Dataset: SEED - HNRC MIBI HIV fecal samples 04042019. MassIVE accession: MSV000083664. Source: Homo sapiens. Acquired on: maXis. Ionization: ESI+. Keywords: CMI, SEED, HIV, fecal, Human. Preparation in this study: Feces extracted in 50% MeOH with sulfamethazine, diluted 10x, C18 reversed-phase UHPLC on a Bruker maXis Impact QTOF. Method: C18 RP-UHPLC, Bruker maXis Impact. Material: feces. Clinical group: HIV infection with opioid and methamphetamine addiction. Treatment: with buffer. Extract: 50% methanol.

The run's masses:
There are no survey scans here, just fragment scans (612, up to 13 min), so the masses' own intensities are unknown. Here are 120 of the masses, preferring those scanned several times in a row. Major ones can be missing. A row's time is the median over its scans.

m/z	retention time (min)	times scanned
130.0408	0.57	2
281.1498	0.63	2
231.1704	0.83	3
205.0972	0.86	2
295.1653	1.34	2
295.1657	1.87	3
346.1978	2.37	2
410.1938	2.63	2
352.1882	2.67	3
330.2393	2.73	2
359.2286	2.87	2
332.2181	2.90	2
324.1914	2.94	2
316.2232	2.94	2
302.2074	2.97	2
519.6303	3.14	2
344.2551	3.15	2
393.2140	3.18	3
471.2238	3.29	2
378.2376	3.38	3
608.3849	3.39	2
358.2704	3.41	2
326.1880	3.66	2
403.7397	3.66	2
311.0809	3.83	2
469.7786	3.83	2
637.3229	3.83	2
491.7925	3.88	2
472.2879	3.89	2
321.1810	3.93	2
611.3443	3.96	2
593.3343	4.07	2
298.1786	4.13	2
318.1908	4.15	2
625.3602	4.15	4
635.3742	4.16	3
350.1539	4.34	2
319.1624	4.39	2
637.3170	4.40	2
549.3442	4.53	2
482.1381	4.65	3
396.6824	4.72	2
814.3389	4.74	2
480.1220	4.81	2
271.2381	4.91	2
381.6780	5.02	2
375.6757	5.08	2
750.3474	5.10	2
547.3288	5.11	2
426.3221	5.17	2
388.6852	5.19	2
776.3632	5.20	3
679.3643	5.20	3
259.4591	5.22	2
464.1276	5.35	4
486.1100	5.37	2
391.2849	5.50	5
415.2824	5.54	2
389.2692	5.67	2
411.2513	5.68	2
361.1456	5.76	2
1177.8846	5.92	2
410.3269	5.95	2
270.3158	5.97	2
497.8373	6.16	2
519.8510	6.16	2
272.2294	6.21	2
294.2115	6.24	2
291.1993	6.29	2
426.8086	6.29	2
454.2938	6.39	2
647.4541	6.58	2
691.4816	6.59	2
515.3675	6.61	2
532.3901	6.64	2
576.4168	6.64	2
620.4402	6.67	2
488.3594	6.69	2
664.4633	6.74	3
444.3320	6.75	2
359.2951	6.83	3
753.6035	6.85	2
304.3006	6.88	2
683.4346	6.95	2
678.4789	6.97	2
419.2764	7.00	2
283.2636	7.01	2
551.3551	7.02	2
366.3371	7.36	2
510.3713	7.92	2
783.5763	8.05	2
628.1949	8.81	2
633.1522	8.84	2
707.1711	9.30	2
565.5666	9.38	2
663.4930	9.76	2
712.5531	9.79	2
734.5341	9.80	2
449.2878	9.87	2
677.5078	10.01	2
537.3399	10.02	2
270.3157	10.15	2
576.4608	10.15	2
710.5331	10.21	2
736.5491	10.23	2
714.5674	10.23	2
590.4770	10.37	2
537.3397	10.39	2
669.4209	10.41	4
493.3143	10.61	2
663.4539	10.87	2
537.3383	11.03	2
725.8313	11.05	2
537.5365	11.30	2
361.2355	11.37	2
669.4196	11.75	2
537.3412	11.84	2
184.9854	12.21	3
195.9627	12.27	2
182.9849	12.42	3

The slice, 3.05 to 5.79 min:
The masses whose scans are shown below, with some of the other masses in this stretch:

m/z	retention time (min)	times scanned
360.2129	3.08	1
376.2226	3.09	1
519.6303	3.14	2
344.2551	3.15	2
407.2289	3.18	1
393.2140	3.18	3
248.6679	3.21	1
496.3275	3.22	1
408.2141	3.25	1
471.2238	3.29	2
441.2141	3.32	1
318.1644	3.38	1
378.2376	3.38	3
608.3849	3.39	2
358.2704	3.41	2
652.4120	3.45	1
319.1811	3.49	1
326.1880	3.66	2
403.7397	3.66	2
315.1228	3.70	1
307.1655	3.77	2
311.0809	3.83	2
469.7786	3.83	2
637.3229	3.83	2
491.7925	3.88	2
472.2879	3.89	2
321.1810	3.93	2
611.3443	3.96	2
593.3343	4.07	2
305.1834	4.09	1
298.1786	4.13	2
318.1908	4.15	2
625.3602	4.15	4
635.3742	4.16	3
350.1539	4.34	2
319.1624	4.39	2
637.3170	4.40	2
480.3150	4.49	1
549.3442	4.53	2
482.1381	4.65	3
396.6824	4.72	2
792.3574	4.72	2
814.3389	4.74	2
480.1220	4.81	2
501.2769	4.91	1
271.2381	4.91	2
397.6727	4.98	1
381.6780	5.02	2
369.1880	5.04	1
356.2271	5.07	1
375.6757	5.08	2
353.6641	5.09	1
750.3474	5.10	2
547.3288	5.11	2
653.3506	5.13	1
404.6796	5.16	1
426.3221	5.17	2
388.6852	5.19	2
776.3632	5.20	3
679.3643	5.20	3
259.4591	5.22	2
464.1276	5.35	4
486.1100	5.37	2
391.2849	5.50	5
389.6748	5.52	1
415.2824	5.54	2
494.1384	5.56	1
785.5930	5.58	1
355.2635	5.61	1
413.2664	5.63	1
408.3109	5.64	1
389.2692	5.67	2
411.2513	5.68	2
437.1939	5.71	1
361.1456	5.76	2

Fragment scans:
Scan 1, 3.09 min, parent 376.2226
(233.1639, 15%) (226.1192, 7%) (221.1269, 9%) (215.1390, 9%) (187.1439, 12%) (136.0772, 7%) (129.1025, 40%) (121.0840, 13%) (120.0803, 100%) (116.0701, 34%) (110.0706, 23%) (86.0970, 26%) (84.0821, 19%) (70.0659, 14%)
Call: Best ion formula, uncertain: C20H30N3O4+. This scan alone may not settle the call. (p = 0.73).
Structure candidates for C20H29N3O4 [M+H]+, most likely first: Leu-Phe-Pro, CC(C)CC(N)C(=O)NC(Cc1ccccc1)C(=O)N1CCCC1C(=O)O, p=25% | Ile-Phe-Pro, CCC(C)C(N)C(=O)NC(Cc1ccccc1)C(=O)N1CCCC1C(=O)O, p=6% | Phe-Leu-Pro, CC(C)CC(NC(=O)C(N)Cc1ccccc1)C(=O)N1CCCC1C(=O)O, p=4% | Phe-Ile-Pro, CCC(C)C(NC(=O)C(N)Cc1ccccc1)C(=O)N1CCCC1C(=O)O, p=3% | other, p=62%

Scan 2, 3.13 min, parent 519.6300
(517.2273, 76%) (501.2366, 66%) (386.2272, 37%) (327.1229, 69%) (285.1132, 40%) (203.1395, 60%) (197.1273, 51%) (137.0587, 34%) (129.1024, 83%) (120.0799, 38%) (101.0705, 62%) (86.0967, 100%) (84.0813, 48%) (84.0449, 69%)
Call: Low-mass fragments fit 129.1024 C6H13N2O+, 101.0705 C4H9N2O+, 86.0967 C5H12N+, 84.0449 C4H6NO+. Possible markers: 86.0967 (leucine or isoleucine immonium), 84.0449 (glutamate or glutamine fragment). No formula scored well. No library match.

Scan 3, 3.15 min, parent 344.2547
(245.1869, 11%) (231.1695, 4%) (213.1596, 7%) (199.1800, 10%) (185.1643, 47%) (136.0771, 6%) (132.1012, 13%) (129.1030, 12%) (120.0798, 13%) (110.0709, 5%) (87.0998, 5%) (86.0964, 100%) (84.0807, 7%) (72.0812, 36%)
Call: Fragment formulas: 185.1643 C10H21N2O+, 120.0798 C8H10N+, 86.0964 C5H12N+, 72.0812 C4H10N+. Likely formula C17H33N3O4 ([M+H]+, ion C17H34N3O4+). (p = 0.96). Class: Polypeptides.
Structure candidates for C17H33N3O4 [M+H]+, most likely first: Val-Ile-Ile, CCC(C)C(NC(=O)C(NC(=O)C(N)C(C)C)C(C)CC)C(=O)O, p=6% | Val-Ile-Leu, CCC(C)C(NC(=O)C(N)C(C)C)C(=O)NC(CC(C)C)C(=O)O, p=4% | Val-Leu-Ile, CCC(C)C(NC(=O)C(CC(C)C)NC(=O)C(N)C(C)C)C(=O)O, p=3% | other, p=87%

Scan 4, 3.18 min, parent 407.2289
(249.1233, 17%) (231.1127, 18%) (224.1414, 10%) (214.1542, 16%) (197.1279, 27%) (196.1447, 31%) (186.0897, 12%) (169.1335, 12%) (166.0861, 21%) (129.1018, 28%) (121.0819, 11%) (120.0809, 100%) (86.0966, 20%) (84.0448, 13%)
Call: Peaks explained: 196.1447 C10H18N3O+, 129.1018 C6H13N2O+, 120.0809 C8H10N+. [M+H]+ of C20H30N4O5; a weak lead is Gln-Leu-Phe, CC(C)CC(NC(=O)C(N)CCC(N)=O)C(=O)NC(Cc1ccccc1)C(=O)O or something close to it. (p = 0.52).
Structure candidates for C20H30N4O5 [M+H]+, most likely first: Gln-Leu-Phe, CC(C)CC(NC(=O)C(N)CCC(N)=O)C(=O)NC(Cc1ccccc1)C(=O)O, p=23% | Gln-Ile-Phe, CCC(C)C(NC(=O)C(N)CCC(N)=O)C(=O)NC(Cc1ccccc1)C(=O)O, p=11% | other, p=66%

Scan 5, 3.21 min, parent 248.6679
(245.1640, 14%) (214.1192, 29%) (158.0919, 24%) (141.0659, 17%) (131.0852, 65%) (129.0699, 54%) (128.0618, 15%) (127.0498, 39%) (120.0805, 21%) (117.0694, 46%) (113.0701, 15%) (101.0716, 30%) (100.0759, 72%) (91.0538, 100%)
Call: No formula scored well. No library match.

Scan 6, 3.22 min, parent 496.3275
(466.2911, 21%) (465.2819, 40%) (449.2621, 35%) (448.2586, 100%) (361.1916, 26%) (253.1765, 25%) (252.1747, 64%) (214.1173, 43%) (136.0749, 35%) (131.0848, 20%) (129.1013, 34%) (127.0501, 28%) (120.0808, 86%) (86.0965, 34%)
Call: Best ion formula, uncertain: C28H42N5O3+. (p = 0.89) Class: Carboxylic acids and derivatives.

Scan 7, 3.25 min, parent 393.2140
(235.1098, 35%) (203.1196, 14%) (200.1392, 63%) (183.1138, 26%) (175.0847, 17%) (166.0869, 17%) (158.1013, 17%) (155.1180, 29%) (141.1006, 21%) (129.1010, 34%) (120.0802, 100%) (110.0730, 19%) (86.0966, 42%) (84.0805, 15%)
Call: Peaks explained: 200.1392 C9H18N3O2+, 166.0869 C9H12NO2+, 155.1180 C8H15N2O+, 120.0802 C8H10N+, 86.0966 C5H12N+, 84.0805 C5H10N+. [M+H]+ of C19H28N4O5; a weak lead is Leu-Asn-Phe, CC(C)CC(N)C(=O)NC(CC(N)=O)C(=O)NC(Cc1ccccc1)C(=O)O or something close to it. (p = 0.52)

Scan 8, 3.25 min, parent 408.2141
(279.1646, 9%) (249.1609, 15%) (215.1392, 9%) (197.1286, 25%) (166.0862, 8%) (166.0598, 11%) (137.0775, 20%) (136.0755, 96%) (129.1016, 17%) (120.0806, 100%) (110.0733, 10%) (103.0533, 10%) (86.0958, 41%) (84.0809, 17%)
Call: Peaks explained: 197.1286 C10H17N2O2+, 136.0755 C8H10NO+, 129.1016 C6H13N2O+, 120.0806 C8H10N+, 86.0958 C5H12N+, 84.0809 C5H10N+. Likely formula C20H29N3O6 ([M+H]+, ion C20H30N3O6+). (p = 0.71)

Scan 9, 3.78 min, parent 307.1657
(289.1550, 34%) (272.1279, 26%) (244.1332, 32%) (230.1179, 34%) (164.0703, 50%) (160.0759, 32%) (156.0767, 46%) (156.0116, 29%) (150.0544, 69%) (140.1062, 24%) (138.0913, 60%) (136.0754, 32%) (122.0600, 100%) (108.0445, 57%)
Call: Assigned ions: 150.0544 C8H8NO2+, 138.0913 C8H12NO+, 122.0600 C7H8NO+, 108.0445 C6H6NO+. The ion is C16H23N2O4+. (p = 0.96)

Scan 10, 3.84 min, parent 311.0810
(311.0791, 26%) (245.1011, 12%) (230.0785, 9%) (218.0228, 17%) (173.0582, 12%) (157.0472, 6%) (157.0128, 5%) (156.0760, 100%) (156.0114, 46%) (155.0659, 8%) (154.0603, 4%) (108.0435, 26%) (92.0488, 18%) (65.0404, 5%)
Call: Assigned product ions: 218.0228 C6H8N3O4S+, 156.0760 C6H10N3O2+, 156.0114 C6H6NO2S+, 154.0603 C6H8N3O2+, 108.0435 C6H6NO+, 92.0488 C6H6N+. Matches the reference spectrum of Sulfadimethoxine. Formula C12H14N4O4S, ion [M+H]+, structure COc1cc(NS(=O)(=O)c2ccc(N)cc2)nc(OC)n1. The isomer Sulfadoxine (COc1ncnc(NS(=O)(=O)c2ccc(N)cc2)c1OC) fits about as well.

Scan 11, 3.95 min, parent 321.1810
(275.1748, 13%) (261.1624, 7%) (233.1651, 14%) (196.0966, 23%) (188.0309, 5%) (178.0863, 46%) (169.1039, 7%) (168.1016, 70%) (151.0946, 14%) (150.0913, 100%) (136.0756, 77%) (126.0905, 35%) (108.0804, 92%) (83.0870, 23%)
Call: Fragment formulas: 168.1016 C9H14NO2+, 150.0913 C9H12NO+, 136.0756 C8H10NO+, 108.0804 C7H10N+. Likely formula C17H24N2O4 ([M+H]+, ion C17H25N2O4+). (p = 0.90)

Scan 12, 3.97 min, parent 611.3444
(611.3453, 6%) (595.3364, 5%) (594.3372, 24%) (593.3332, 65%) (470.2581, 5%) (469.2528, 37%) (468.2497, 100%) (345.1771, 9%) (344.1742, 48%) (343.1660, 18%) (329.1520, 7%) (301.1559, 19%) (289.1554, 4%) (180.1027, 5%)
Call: Fragments: 593.3332 C33H45N4O6+, 468.2497 C26H34N3O5+. Likely formula C33H46N4O7 ([M+H]+, ion C33H47N4O7+). (p = 0.99).
Structure candidates for C33H46N4O7 [M+H]+, most likely first: CCC1C(C=C2NC(Cc3[nH]c(CC4NC(=O)C(C(C)O)=C4C)c(C)c3CCC(=O)O)=C(CCC(=O)O)C2C)NC(=O)C1C, p=6% | CC=C1C(O)NC(Cc2[nH]c(C=c3[nH]c(=C(O)C4NC(=O)C(C)C4CC)c(C)c3CCC(=O)O)c(CCC(=O)O)c2C)C1C, p=6% | other, p=88%

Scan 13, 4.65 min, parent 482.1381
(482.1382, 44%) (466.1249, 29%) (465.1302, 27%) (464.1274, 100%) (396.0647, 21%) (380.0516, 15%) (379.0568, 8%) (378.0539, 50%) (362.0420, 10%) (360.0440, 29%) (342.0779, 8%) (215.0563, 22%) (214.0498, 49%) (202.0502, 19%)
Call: Fragment formulas: 464.1274 C25H15FN7O2+, 214.0498 C12H8NO3+. Precursor ion composition C25H17FN7O3+; no structure assigned.

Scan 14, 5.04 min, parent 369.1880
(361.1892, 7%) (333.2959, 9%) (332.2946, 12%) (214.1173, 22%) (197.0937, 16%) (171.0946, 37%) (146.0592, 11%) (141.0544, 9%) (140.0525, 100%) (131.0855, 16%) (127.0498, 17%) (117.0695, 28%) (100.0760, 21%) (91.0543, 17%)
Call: Low-mass fragments fit 131.0855 C10H11+, 127.0498 C5H7N2O2+, 117.0695 C9H9+, 100.0760 C5H10NO+, 91.0543 C7H7+. Possible markers: 91.0543 (benzyl or tropylium). No formula scored well. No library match.

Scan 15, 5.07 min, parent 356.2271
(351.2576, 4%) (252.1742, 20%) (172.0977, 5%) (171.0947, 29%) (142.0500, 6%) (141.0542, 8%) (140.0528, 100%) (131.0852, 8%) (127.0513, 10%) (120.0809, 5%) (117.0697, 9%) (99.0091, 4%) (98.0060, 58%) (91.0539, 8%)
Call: Best ion formula, uncertain: C19H34NO3S+. This scan alone may not settle the call. (p = 0.83)

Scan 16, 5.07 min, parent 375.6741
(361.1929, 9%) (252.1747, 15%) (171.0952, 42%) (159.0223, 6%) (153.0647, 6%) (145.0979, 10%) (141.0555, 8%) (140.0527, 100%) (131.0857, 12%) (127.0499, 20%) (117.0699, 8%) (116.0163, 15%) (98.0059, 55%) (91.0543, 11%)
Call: Low-mass fragments fit 131.0857 C10H11+, 127.0499 C5H7N2O2+, 117.0699 C9H9+, 91.0543 C7H7+. No formula scored well. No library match.

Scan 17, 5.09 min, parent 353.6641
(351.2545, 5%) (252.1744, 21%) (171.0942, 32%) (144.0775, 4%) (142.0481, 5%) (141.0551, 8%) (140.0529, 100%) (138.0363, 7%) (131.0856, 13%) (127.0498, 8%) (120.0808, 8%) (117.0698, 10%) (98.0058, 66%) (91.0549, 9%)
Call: Low-mass fragments fit 131.0856 C10H11+, 127.0498 C5H7N2O2+, 120.0808 C8H10N+, 117.0698 C9H9+. No formula scored well. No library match.

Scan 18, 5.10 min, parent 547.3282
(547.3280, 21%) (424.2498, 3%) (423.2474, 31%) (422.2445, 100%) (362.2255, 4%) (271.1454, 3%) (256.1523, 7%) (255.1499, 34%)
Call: Fragments: 422.2445 C25H32N3O3+, 255.1499 C16H19N2O+. Likely formula C32H42N4O4 ([M+H]+, ion C32H43N4O4+). (p = 0.80) Class: Tetrapyrroles and derivatives.

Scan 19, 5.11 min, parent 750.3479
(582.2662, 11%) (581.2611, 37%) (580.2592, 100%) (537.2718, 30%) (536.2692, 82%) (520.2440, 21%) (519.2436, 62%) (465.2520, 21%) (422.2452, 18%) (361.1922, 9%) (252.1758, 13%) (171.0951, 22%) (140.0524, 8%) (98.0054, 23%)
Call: Assigned ions: 580.2592 C30H38N5O5S+, 171.0951 C8H15N2S+, 140.0524 C7H10NS+, 98.0054 C4H4NS+. Likely formula C38H51N7O5S2 ([M+H]+, ion C38H52N7O5S2+). (p = 0.98). Class: Carboxylic acids and derivatives.
Structure candidates for C38H51N7O5S2 [M+H]+, most likely first: CC(C)c1nc(CN(C)C(=O)NC(CCNCCO)C(=O)NC(CCC(Cc2ccccc2)NC(=O)OCc2cncs2)Cc2ccccc2)cs1, p=47% | other, p=53%

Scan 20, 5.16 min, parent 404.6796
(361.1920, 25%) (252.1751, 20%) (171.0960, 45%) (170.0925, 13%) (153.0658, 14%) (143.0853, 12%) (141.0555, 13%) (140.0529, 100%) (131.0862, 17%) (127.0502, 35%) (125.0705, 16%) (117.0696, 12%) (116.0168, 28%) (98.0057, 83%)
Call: Low-mass fragments fit 170.0925 C7H12N3O2+, 153.0658 C7H9N2O2+, 143.0853 C11H11+, 127.0502 C5H7N2O2+, 125.0705 C6H9N2O+. No formula scored well. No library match.

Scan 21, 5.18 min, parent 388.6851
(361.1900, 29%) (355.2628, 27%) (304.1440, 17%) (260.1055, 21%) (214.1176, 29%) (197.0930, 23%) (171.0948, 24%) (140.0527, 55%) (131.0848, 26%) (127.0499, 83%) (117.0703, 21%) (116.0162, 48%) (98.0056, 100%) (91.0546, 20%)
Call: Low-mass fragments fit 127.0499 C5H7N2O2+, 117.0703 C9H9+, 91.0546 C7H7+. Possible markers: 91.0546 (benzyl or tropylium). No formula scored well. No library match.

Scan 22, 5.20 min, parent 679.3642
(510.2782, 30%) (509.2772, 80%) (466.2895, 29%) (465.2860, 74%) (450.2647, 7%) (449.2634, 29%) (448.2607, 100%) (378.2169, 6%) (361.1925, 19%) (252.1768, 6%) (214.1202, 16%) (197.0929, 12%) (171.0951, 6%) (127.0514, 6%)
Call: Peaks explained: 509.2772 C28H37N4O5+, 197.0929 C9H13N2O3+, 171.0951 C8H15N2S+. [M+H]+ of C36H50N6O5S; a weak lead is CC(C)c1nc(CN(C)C(=O)NC(CCN2CCOCC2)C(=O)NC(CCC(Cc2ccccc2)NC(=O)O)Cc2ccccc2)cs1 or something close to it. (p = 0.52). Class: Carboxylic acids and derivatives.
Structure candidates for C36H50N6O5S [M+H]+, most likely first: CC(C)c1nc(CN(C)C(=O)NC(CCN2CCOCC2)C(=O)NC(CCC(Cc2ccccc2)NC(=O)O)Cc2ccccc2)cs1, p=39% | other, p=61%

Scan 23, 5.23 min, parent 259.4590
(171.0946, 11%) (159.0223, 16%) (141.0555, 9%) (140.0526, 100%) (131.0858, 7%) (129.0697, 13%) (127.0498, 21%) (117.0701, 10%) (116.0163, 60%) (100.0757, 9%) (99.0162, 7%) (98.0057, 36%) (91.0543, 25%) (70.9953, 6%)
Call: No formula scored well. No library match.

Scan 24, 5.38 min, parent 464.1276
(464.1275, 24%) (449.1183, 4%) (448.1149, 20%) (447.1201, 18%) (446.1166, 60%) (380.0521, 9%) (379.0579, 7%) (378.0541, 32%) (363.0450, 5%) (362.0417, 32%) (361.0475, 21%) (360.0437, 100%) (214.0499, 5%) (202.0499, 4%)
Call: Neutral losses: H2O to 446.1166. Assigned product ions: 446.1166 C23H22ClFNO5+, 378.0541 C18H14ClFNO5+, 362.0417 C17H13ClNO6+, 360.0437 C18H12ClFNO4+, 214.0499 C12H8NO3+. [M+H]+ of C23H23ClFNO6; a weak lead is COc1cc2c(cc1C(O)c1cccc(Cl)c1F)c(=O)c(C(=O)O)cn2C(CO)C(C)C or something close to it. (p = 0.50). Class: Quinolines and derivatives.
Structure candidates for C23H23ClFNO6 [M+H]+, most likely first: COc1cc2c(cc1C(O)c1cccc(Cl)c1F)c(=O)c(C(=O)O)cn2C(CO)C(C)C, p=30% | COc1cc2c(cc1Cc1ccc(O)c(Cl)c1F)c(=O)c(C(=O)O)cn2C(CO)C(C)C, p=22% | COc1cc2c(cc1Cc1cccc(Cl)c1F)c(O)c(C(=O)O)c(=O)n2C(CO)C(C)C, p=4% | other, p=44%

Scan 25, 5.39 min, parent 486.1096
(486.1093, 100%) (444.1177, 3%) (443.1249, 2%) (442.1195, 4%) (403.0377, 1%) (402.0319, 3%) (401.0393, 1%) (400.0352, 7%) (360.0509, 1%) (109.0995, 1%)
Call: Comes out with scan 24, and together they fit one molecule, C23H23ClFNO6, as [M+H]+ there and [M+Na]+ here. The ion is then C23H23ClFNNaO6+.

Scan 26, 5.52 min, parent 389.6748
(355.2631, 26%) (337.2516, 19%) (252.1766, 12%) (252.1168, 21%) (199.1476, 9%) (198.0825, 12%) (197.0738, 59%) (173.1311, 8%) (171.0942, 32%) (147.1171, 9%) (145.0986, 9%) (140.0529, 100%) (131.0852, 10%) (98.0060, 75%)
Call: Low-mass fragments fit 147.1171 C11H15+, 131.0852 C10H11+. No formula scored well. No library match.

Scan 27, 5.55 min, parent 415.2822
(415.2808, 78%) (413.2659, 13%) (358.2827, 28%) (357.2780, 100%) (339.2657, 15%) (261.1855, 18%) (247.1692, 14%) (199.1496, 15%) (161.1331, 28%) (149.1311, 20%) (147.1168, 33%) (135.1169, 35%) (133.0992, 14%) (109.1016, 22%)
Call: Fragment formulas: 357.2780 C24H37O2+, 147.1168 C11H15+, 135.1169 C10H15+. [M+Na]+ of C24H40O4. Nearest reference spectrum ChenoDeoxyCholic acid, CC12CCC3C(C(O)CC4CC(O)CCC43C)C1CCC2C(C)CCC(=O)O; the fit is partial, so an isomer is as likely. Could also be CC(CCC(=O)O)C1CCC2C3CCC4C(O)C(O)CCC4(C)C3CCC12C.

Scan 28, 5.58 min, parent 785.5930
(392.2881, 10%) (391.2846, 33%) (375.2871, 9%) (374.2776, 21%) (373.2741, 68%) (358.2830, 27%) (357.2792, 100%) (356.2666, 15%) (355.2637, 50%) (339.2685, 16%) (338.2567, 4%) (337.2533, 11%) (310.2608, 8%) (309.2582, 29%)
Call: Comes out with scan 27, and together they fit one molecule, C24H40O4, as [M+Na]+ there and [2M+H]+ here. That would make the ion C48H81O8+.

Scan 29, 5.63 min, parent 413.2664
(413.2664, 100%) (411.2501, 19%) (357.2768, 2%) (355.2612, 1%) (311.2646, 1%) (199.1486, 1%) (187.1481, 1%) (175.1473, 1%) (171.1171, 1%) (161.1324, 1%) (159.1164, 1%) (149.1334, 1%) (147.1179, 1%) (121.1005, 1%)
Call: The ion is C24H38NaO4+. This scan alone may not settle the call.

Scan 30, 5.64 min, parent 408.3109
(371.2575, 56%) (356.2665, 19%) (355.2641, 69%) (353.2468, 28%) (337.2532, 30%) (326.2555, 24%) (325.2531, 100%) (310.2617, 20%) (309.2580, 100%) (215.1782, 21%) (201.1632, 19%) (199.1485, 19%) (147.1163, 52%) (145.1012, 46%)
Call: Assigned product ions: 355.2641 C24H35O2+, 325.2531 C23H33O+, 309.2580 C23H33+, 147.1163 C11H15+. [M+NH4]+ of C24H38O4; probably 12-Ketolithocholic acid, CC(CCC(=O)O)C1CCC2C3CCC4CC(O)CCC4(C)C3CC(=O)C12C or a near isomer. (p = 0.87). Class: Steroids and steroid derivatives.
Structure candidates for C24H38O4 [M+NH4]+, most likely first: 12-Ketolithocholic acid, CC(CCC(=O)O)C1CCC2C3CCC4CC(O)CCC4(C)C3CC(=O)C12C, p=40% | 7alpha-hydroxy-3-oxo-5beta-cholan-24-oate, CC(CCC(=O)O)C1CCC2C3C(O)CC4CC(=O)CCC4(C)C3CCC12C, p=8% | 7beta-Hydroxy-12-oxo-5beta-cholan-24-oic Acid, CC(CCC(=O)O)C1CCC2C3C(O)CC4CCCCC4(C)C3CC(=O)C12C, p=5% | CC(CCC(=O)O)C1CCC2C3CC(=O)C4CC(O)CCC4(C)C3CCC12C, p=3% | other, p=44%

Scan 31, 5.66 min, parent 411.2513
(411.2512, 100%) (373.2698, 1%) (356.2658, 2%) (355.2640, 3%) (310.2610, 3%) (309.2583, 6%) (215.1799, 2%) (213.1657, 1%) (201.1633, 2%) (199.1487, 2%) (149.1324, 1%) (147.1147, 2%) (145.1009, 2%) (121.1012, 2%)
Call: Assigned product ions: 309.2583 C23H33+, 201.1633 C15H21+, 145.1009 C11H13+. Best ion formula, uncertain: C24H36NaO4+. (p = 0.87).
Structure candidates for C24H36O4 [M+Na]+, most likely first: 3,12-Diketocholanic acid, CC(CCC(=O)O)C1CCC2C3CCC4CC(=O)CCC4(C)C3CC(=O)C12C, p=38% | 3,7-Diketocholanic acid, CC(CCC(=O)O)C1CCC2C3C(=O)CC4CC(=O)CCC4(C)C3CCC12C, p=9% | other, p=53%

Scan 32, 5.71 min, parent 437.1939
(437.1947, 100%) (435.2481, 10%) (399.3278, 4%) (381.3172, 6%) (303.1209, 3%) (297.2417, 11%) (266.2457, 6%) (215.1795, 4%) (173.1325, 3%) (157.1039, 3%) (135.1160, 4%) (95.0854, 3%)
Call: Best ion formula, uncertain: C24H30NaO6+. This scan alone may not settle the call.

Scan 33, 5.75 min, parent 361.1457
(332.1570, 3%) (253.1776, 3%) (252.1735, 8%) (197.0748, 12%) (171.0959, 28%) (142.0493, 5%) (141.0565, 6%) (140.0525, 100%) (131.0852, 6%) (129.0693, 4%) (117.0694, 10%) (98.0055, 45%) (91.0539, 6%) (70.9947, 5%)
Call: Low-mass fragments fit 142.0493 C6H8NO3+, 131.0852 C10H11+, 117.0694 C9H9+, 91.0539 C7H7+. No formula scored well. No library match.

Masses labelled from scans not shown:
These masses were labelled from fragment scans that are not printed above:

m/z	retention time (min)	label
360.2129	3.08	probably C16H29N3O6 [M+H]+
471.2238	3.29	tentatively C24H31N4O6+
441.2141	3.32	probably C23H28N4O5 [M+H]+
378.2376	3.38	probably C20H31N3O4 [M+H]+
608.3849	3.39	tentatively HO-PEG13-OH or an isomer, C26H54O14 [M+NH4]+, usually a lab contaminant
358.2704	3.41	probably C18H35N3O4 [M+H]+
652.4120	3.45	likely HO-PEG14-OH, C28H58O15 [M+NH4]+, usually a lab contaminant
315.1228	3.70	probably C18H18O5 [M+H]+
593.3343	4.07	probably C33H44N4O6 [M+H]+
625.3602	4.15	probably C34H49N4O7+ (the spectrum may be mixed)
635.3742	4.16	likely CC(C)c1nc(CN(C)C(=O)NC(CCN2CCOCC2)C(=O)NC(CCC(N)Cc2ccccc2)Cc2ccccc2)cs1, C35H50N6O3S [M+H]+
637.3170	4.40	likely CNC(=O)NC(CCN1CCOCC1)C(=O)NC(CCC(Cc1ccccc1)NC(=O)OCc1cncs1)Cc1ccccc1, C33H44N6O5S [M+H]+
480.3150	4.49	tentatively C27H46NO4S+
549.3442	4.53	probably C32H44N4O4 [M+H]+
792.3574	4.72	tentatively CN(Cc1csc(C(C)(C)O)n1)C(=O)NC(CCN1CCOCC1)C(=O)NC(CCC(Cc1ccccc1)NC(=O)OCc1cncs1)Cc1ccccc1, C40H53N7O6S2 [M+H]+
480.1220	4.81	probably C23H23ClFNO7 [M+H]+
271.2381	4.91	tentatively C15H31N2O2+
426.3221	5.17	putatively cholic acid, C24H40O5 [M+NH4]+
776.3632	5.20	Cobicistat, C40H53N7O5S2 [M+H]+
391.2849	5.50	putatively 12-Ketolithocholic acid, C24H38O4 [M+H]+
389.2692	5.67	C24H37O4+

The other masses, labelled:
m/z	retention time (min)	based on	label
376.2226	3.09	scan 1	tentatively C20H30N3O4+
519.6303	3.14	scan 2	not assigned
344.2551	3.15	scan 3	probably C17H33N3O4 [M+H]+
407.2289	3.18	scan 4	tentatively Gln-Leu-Phe or an isomer, C20H30N4O5 [M+H]+
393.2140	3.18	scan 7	tentatively Leu-Asn-Phe or an isomer, C19H28N4O5 [M+H]+
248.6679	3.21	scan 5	not assigned
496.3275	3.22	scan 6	tentatively C28H42N5O3+
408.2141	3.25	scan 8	probably C20H29N3O6 [M+H]+
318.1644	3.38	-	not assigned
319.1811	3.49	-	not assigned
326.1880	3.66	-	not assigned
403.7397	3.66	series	probably an ethoxylated polymer, one of a series 44.026 Da apart in neutral mass
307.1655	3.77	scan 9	C16H23N2O4+
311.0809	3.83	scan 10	putatively Sulfadimethoxine or an isomer, C12H14N4O4S [M+H]+, often an added standard
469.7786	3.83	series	probably an ethoxylated polymer, one of a series 44.026 Da apart in neutral mass
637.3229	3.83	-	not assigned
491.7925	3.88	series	probably an ethoxylated polymer, one of a series 44.026 Da apart in neutral mass
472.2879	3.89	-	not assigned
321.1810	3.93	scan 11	probably C17H24N2O4 [M+H]+
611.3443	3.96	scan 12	probably C33H46N4O7 [M+H]+
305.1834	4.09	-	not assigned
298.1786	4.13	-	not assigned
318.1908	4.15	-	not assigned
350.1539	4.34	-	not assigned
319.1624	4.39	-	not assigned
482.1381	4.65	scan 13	C25H17FN7O3+
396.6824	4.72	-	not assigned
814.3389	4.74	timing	probably [M+Na]+ of the molecule that gives 792.3574 (C40H53N7O6S2)
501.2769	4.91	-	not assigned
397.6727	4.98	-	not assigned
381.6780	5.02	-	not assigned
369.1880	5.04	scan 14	not assigned
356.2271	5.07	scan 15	tentatively C19H34NO3S+
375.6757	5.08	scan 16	not assigned
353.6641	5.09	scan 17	not assigned
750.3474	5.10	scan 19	probably C38H51N7O5S2 [M+H]+
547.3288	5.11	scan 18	probably C32H42N4O4 [M+H]+
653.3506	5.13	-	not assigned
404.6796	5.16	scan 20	not assigned
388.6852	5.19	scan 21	not assigned
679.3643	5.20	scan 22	tentatively CC(C)c1nc(CN(C)C(=O)NC(CCN2CCOCC2)C(=O)NC(CCC(Cc2ccccc2)NC(=O)O)Cc2ccccc2)cs1 or an isomer, C36H50N6O5S [M+H]+
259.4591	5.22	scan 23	not assigned
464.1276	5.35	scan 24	tentatively COc1cc2c(cc1C(O)c1cccc(Cl)c1F)c(=O)c(C(=O)O)cn2C(CO)C(C)C or an isomer, C23H23ClFNO6 [M+H]+
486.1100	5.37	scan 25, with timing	probably [M+Na]+ of the molecule that gives 464.1276 (C23H23ClFNO6)
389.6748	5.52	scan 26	not assigned
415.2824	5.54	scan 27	tentatively ChenoDeoxyCholic acid or an isomer, C24H40O4 [M+Na]+
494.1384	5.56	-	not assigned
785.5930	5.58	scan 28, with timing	probably [2M+H]+ of the molecule that gives 415.2824 (tentatively ChenoDeoxyCholic acid or an isomer)
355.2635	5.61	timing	probably [M+H-2H2O]+ of the molecule that gives 408.3109 (likely 12-Ketolithocholic acid or an isomer)
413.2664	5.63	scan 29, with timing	probably [M+Na]+ of the molecule that gives 408.3109 (likely 12-Ketolithocholic acid or an isomer)
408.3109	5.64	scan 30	likely 12-Ketolithocholic acid or an isomer, C24H38O4 [M+NH4]+
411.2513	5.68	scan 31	tentatively C24H36NaO4+
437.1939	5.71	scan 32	tentatively C24H30NaO6+
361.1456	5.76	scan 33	not assigned

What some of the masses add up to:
- At 4.72 min, 2 masses probably come from one molecule, tentatively CN(Cc1csc(C(C)(C)O)n1)C(=O)NC(CCN1CCOCC1)C(=O)NC(CCC(Cc1ccccc1)NC(=O)OCc1cncs1)Cc1ccccc1 (C40H53N7O6S2): 792.3574 [M+H]+ and 814.3389 [M+Na]+.
- At 5.35 min, 2 masses probably come from one molecule, tentatively COc1cc2c(cc1C(O)c1cccc(Cl)c1F)c(=O)c(C(=O)O)cn2C(CO)C(C)C or an isomer (C23H23ClFNO6): 464.1276 [M+H]+ and 486.1100 [M+Na]+.
- At 5.54 min, 2 masses probably come from one molecule, tentatively ChenoDeoxyCholic acid or an isomer (C24H40O4): 415.2824 [M+Na]+ and 785.5930 [2M+H]+.
- At 5.64 min, 3 masses probably come from one molecule, likely 12-Ketolithocholic acid or an isomer (C24H38O4): 408.3109 [M+NH4]+, 413.2664 [M+Na]+ and 355.2635 [M+H-2H2O]+.